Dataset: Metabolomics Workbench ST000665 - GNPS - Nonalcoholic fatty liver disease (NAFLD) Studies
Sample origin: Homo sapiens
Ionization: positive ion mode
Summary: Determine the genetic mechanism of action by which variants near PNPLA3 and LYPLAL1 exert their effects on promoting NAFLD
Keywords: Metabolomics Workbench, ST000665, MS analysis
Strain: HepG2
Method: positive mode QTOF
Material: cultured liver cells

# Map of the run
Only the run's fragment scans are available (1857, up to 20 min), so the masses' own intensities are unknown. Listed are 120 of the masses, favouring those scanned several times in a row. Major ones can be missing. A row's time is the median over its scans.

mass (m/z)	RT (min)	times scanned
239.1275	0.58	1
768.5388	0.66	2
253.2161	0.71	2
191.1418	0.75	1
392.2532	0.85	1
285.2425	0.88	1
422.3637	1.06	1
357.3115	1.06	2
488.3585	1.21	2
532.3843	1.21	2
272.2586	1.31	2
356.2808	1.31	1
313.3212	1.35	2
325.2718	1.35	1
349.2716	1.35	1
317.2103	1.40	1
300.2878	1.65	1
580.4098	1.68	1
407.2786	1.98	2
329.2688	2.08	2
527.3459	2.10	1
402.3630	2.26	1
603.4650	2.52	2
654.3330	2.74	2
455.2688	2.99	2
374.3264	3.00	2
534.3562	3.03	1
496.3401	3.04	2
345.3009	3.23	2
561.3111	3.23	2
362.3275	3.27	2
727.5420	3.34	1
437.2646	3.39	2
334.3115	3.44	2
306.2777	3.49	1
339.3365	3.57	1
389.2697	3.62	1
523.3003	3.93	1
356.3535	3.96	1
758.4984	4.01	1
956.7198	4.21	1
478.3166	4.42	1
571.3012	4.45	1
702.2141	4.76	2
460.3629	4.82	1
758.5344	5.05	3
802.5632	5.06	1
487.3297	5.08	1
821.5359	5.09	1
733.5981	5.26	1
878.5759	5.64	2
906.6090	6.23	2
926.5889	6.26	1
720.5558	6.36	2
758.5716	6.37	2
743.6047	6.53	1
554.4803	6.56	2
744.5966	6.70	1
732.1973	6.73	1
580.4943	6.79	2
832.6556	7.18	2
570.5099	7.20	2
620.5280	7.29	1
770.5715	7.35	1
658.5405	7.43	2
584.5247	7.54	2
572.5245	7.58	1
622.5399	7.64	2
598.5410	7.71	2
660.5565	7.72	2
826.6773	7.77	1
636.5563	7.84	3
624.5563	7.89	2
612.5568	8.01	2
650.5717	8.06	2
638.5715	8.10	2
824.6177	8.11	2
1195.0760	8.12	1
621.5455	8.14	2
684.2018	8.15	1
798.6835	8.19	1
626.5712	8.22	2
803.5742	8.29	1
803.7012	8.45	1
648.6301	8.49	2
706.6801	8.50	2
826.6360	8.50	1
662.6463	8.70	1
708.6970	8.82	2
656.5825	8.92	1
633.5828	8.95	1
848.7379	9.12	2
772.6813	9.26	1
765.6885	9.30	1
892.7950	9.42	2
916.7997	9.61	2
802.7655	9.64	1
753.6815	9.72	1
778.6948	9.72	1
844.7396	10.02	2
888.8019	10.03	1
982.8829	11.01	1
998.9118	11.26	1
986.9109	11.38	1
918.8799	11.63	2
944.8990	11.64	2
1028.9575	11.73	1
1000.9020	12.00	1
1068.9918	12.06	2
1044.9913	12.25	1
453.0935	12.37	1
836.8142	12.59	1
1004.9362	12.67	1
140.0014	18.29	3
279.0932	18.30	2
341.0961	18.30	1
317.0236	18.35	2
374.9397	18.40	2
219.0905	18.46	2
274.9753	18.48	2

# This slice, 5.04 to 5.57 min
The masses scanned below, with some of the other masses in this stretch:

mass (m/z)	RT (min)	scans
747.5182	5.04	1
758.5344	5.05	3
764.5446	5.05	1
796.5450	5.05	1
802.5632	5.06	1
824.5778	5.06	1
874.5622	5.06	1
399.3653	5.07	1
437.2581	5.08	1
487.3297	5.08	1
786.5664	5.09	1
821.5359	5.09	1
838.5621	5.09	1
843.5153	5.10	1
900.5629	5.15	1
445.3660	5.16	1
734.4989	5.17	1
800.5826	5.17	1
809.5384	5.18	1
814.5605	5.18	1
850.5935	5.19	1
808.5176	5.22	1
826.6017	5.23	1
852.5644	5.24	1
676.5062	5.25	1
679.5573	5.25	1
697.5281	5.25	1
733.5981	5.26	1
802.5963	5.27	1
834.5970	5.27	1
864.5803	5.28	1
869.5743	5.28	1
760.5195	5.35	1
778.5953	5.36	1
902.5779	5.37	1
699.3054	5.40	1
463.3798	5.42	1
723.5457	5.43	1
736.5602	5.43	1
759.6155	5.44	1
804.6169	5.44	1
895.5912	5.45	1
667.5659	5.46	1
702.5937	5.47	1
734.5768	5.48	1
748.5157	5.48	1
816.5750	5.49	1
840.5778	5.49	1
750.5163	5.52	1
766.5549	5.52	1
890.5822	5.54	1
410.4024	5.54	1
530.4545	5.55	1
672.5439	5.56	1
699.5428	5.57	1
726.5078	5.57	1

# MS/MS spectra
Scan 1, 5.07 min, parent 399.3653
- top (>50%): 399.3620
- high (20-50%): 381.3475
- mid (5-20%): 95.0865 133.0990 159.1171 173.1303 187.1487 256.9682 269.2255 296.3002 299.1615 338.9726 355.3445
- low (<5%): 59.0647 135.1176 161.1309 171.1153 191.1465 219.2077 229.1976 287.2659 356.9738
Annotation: The ion is C28H47O+. This scan alone may not settle the call.

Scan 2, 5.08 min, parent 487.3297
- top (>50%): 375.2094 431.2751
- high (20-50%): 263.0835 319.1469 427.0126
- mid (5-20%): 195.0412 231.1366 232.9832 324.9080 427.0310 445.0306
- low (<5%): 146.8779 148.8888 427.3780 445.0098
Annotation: C30H48O3P+; most likely C30H47O3P as [M+H]+. No structure assigned. Estimated probability 0.95.
Possible structures for C30H47O3P [M+H]+ (probability): CCP(=O)(Oc1ccc(C(C)(C)C)cc1C(C)(C)C)Oc1ccc(C(C)(C)C)cc1C(C)(C)C (in silico) (0.08); bis(2,4-ditert-butyl-6-methylphenyl) hydrogen phosphite, Cc1cc(C(C)(C)C)cc(C(C)(C)C)c1OP(O)Oc1c(C)cc(C(C)(C)C)cc1C(C)(C)C (0.06); bis(2,4-ditert-butylphenyl) ethyl phosphite, CCOP(Oc1ccc(C(C)(C)C)cc1C(C)(C)C)Oc1ccc(C(C)(C)C)cc1C(C)(C)C (0.04); bis(2,6-ditert-butyl-4-methylphenyl) hydrogen phosphite, Cc1cc(C(C)(C)C)c(OP(O)Oc2c(C(C)(C)C)cc(C)cc2C(C)(C)C)c(C(C)(C)C)c1 (0.04); none of these (0.78)
Annotated peaks: 431.2751: C26H40O3P+ loss of C4H8; 375.2094: C22H32O3P+ loss of C8H16; 319.1469: C18H24O3P+ loss of C12H24; 263.0835: C14H16O3P+

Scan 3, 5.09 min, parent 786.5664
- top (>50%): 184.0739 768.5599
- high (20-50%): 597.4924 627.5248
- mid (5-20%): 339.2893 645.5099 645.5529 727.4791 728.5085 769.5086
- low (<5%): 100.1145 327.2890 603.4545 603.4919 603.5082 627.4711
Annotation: Best ion formula, uncertain: C43H81NO9P+. Estimated probability 0.72.
Annotated peaks: 768.5599: C43H79NO8P+ loss of H2O; 645.5099: C40H69O6+; 603.4919: C38H68O3P+ loss of C5H13NO6; 339.2893: C21H39O3+; 327.2890: C20H39O3+; 184.0739: C5H15NO4P+

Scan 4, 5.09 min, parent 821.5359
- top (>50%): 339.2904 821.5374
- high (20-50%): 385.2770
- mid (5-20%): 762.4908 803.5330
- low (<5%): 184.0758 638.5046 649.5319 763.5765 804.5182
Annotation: Best ion formula, uncertain: C46H78O10P+.
Annotated peaks: 821.5374: C46H78O10P+ precursor; 385.2770: C25H37O3+; 339.2904: C21H39O3+

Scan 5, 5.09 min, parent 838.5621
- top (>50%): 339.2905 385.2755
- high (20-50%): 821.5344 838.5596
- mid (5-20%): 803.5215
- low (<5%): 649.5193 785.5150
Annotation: Best ion formula, uncertain: C46H81NO10P+.
Annotated peaks: 838.5596: C46H81NO10P+ precursor; 821.5344: C46H78O10P+ loss of NH3; 803.5215: C46H76O9P+ loss of H2O + NH3; 339.2905: C21H39O3+

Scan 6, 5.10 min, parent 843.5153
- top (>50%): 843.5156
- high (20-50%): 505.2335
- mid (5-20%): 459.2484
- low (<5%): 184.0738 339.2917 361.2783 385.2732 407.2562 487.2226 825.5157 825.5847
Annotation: C46H77NaO10P+; most likely C46H77O10P as [M+Na]+. No structure assigned. Estimated probability 0.98.
Annotated peaks: 843.5156: C46H77NaO10P+ precursor; 339.2917: C21H39O3+

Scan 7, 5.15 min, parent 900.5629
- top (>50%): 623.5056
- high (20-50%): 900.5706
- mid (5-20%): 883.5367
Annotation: C47H83NO13P+; most likely C47H79O13P as [M+NH4]+. No structure assigned. Estimated probability 0.98.
Annotated peaks: 900.5706: C47H83NO13P+ precursor; 883.5367: C47H80O13P+ loss of NH3

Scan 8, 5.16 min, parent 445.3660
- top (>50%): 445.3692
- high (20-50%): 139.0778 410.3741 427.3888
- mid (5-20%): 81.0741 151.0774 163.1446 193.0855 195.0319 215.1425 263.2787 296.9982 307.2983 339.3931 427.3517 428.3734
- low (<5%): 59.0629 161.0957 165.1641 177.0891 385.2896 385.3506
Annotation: Best ion formula, uncertain: C29H49O3+. This scan alone may not settle the call.

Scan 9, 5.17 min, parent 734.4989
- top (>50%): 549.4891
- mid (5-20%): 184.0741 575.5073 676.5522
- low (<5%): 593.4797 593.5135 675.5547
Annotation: PS 32:1, C38H72NO10P, [M+H]+; phosphatidylserine by its class-specific fragments. Sum composition; the individual chains are not resolved.
Annotated peaks: 593.5135: C37H69O5+ loss of CH4NO5P; 575.5073: C37H67O4+ loss of CH6NO6P; 549.4891: C35H65O4+ loss of C3H8NO6P

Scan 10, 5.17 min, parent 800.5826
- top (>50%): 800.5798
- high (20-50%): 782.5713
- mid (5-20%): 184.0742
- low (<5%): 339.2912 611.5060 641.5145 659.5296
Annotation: Tentatively the lipid PC 36:3;O (C44H82NO9P, [M+H]+). Estimated probability 0.59.
Annotated peaks: 800.5798: C44H83NO9P+ precursor; 782.5713: C44H81NO8P+ loss of H2O; 184.0742: C5H15NO4P+

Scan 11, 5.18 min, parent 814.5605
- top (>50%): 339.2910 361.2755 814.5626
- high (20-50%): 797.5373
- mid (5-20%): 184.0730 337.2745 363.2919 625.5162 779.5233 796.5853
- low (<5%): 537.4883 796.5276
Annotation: C44H81NO10P+; most likely C44H77O10P as [M+NH4]+. No structure assigned. Estimated probability 0.98.
Annotated peaks: 814.5626: C44H81NO10P+ precursor; 797.5373: C44H78O10P+ loss of NH3; 779.5233: C44H76O9P+ loss of H2O + NH3; 363.2919: C23H39O3+; 361.2755: C23H37O3+; 339.2910: C21H39O3+; 337.2745: C21H37O3+; 184.0730: C5H15NO4P+

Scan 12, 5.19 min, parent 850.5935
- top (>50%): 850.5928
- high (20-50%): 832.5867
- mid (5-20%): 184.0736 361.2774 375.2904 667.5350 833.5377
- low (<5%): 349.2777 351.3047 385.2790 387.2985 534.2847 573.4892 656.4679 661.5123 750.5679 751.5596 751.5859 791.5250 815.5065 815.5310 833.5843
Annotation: Neutral losses: H2O to 832.5867, C3H9N to 791.5250.

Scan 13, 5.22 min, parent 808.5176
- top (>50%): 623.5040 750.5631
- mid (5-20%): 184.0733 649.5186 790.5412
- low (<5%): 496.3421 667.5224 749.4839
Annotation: phosphatidylserine; PS 38:6; C44H74NO10P; [M+H]+. Only the total of carbons and double bonds is known.
Annotated peaks: 649.5186: C43H69O4+ loss of CH6NO6P

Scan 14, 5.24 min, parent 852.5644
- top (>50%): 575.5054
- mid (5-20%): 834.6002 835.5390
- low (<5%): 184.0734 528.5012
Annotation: [M+NH4]+ of PI 34:2, C43H79O13P (rule-based lipid annotation). Only the total of carbons and double bonds is known.
Annotated peaks: 835.5390: C43H80O13P+ loss of NH3; 575.5054: C37H67O4+

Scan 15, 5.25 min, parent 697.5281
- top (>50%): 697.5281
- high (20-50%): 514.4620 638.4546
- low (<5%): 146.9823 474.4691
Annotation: [M+Na]+ of SM 32:1;O2, C37H75N2O6P. Estimated probability 0.96.
Annotated peaks: 697.5281: C37H75N2NaO6P+ precursor; 638.4546: C34H66NNaO6P+ loss of C3H9N

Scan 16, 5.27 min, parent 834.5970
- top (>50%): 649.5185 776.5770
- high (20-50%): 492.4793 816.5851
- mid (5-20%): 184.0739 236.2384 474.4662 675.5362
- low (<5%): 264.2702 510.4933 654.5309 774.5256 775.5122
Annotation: C44H84NO13+; most likely C44H83NO13 as [M+H]+. No structure assigned. Estimated probability 0.97.
Annotated peaks: 816.5851: C44H82NO12+ loss of H2O; 510.4933: C32H64NO3+; 492.4793: C32H62NO2+; 474.4662: C32H60NO+; 236.2384: C16H30N+

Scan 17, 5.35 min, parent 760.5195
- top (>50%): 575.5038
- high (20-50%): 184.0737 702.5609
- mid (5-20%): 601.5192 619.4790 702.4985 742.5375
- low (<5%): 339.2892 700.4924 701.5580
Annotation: [M+H]+ of PS 34:2, C40H74NO10P. Estimated probability 0.97.
Annotated peaks: 700.4924: C38H71NO8P+ loss of C2H4O2; 601.5192: C39H69O4+ loss of CH6NO6P; 575.5038: C37H67O4+ loss of C3H8NO6P; 184.0737: C5H15NO4P+

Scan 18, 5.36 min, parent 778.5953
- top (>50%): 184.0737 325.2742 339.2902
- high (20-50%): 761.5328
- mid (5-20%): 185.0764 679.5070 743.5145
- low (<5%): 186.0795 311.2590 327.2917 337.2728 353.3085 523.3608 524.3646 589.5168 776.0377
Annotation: C42H85NO9P+; most likely C42H84NO9P as [M+H]+. No structure assigned. Estimated probability 0.88.
Annotated peaks: 679.5070: C40H72O6P+; 339.2902: C21H39O3+; 325.2742: C20H37O3+; 184.0737: C5H15NO4P+

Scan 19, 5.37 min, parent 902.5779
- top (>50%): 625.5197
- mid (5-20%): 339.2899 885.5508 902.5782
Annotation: C47H85NO13P+; most likely C47H81O13P as [M+NH4]+. No structure assigned. Estimated probability 1.00.
Annotated peaks: 902.5782: C47H85NO13P+ precursor; 885.5508: C47H82O13P+ loss of NH3; 339.2899: C21H39O3+

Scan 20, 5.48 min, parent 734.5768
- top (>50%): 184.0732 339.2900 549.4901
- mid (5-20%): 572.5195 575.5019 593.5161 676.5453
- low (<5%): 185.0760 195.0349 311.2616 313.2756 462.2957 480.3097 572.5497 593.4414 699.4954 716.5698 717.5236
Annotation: Ranked ion formulas (unconfirmed): C39H81N3O7P+ 0.16.

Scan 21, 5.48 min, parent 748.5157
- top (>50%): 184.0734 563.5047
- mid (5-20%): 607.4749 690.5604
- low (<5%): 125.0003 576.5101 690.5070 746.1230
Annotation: PS 33:1, C39H74NO10P, [M+H]+; phosphatidylserine by its class-specific fragments.
Annotated peaks: 690.5070: C37H73NO8P+ loss of C2H2O2; 576.5101: C33H71NO4P+ loss of C6H4O6; 563.5047: C36H67O4+ loss of C3H8NO6P

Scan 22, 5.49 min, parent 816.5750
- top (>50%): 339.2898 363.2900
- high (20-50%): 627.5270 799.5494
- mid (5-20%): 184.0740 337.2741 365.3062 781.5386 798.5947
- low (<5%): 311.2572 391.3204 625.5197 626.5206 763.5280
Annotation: C44H83NO10P+; most likely C44H79O10P as [M+NH4]+. No structure assigned. Estimated probability 0.97.
Annotated peaks: 799.5494: C44H80O10P+ loss of NH3; 781.5386: C44H78O9P+ loss of H2O + NH3; 365.3062: C23H41O3+; 363.2900: C23H39O3+; 339.2898: C21H39O3+; 337.2741: C21H37O3+; 184.0740: C5H15NO4P+

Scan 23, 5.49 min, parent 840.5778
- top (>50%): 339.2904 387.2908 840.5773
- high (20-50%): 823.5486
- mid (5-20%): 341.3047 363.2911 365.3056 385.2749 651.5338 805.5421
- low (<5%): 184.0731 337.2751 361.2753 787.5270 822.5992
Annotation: C46H83NO10P+; most likely C46H79O10P as [M+NH4]+. No structure assigned. Estimated probability 0.99.
Annotated peaks: 840.5773: C46H83NO10P+ precursor; 823.5486: C46H80O10P+ loss of NH3; 805.5421: C46H78O9P+ loss of H2O + NH3; 787.5270: C46H76O8P+ loss of 2 H2O + NH3; 387.2908: C25H39O3+; 365.3056: C23H41O3+; 363.2911: C23H39O3+; 361.2753: C23H37O3+; 341.3047: C21H41O3+; 339.2904: C21H39O3+

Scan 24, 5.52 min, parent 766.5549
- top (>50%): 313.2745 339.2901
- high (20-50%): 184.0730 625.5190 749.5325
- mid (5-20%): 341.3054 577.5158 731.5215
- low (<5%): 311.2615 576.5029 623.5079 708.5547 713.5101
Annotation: The ion is C40H81NO10P+. Estimated probability 0.90. Class: Glycerophospholipids.
Annotated peaks: 749.5325: C40H78O10P+ loss of NH3; 731.5215: C40H76O9P+ loss of H2O + NH3; 713.5101: C40H74O8P+ loss of 2 H2O + NH3; 625.5190: C34H74O7P+ loss of C6H7NO3; 341.3054: C21H41O3+; 339.2901: C21H39O3+; 313.2745: C19H37O3+; 184.0730: C5H15NO4P+

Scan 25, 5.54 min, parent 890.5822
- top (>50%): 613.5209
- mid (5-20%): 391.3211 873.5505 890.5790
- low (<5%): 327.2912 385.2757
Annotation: C46H85NO13P+; most likely C46H81O13P as [M+NH4]+. No structure assigned. Estimated probability 0.99.
Annotated peaks: 890.5790: C46H85NO13P+ precursor; 873.5505: C46H82O13P+ loss of NH3; 613.5209: C40H69O4+; 391.3211: C25H43O3+; 327.2912: C20H39O3+

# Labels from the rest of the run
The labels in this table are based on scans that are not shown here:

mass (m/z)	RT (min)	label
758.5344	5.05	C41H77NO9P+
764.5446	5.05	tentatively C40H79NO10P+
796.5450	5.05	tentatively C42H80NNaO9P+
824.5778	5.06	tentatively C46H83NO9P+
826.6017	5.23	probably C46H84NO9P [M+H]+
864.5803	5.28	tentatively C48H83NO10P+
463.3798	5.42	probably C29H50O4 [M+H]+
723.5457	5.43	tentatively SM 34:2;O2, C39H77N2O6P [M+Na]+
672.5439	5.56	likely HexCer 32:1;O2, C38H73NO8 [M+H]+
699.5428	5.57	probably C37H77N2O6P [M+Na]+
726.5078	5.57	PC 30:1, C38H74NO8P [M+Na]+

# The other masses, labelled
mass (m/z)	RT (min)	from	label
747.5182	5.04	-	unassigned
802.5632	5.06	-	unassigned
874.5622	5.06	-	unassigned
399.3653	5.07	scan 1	probably C28H47O+
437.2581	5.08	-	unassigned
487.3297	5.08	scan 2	probably C30H47O3P [M+H]+
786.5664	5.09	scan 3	tentatively C43H81NO9P+
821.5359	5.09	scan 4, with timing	probably [M+H]+ of the molecule that gives 843.5153 (C46H77O10P)
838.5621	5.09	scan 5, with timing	probably [M+NH4]+ of the molecule that gives 843.5153 (C46H77O10P)
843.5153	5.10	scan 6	probably C46H77O10P [M+Na]+
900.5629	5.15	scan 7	probably C47H79O13P [M+NH4]+
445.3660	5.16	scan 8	tentatively C29H49O3+
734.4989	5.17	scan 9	PS 32:1, C38H72NO10P [M+H]+
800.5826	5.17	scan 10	tentatively PC 36:3;O, C44H82NO9P [M+H]+
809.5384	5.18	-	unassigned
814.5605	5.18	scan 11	probably C44H77O10P [M+NH4]+
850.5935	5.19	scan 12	unassigned
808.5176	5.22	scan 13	PS 38:6, C44H74NO10P [M+H]+
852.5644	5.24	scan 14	PI 34:2, C43H79O13P [M+NH4]+
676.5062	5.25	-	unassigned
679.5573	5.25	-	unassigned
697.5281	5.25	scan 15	SM 32:1;O2, C37H75N2O6P [M+Na]+
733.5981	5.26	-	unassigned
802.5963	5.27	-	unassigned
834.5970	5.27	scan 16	probably C44H83NO13 [M+H]+
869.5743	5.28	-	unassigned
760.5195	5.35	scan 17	PS 34:2, C40H74NO10P [M+H]+
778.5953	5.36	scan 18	probably C42H84NO9P [M+H]+
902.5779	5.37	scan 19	probably C47H81O13P [M+NH4]+
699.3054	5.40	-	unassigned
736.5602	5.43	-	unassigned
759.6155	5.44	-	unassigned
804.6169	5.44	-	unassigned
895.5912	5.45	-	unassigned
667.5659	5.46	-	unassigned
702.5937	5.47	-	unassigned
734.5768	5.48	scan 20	unassigned
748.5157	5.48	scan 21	PS 33:1, C39H74NO10P [M+H]+
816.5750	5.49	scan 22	probably C44H79O10P [M+NH4]+
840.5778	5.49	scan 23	probably C46H79O10P [M+NH4]+
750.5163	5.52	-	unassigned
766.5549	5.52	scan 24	C40H81NO10P+
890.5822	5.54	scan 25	probably C46H81O13P [M+NH4]+
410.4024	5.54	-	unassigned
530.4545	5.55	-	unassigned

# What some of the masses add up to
- At 5.10 min, 3 masses probably come from one molecule, C46H77O10P: 843.5153 [M+Na]+, 821.5359 [M+H]+ and 838.5621 [M+NH4]+.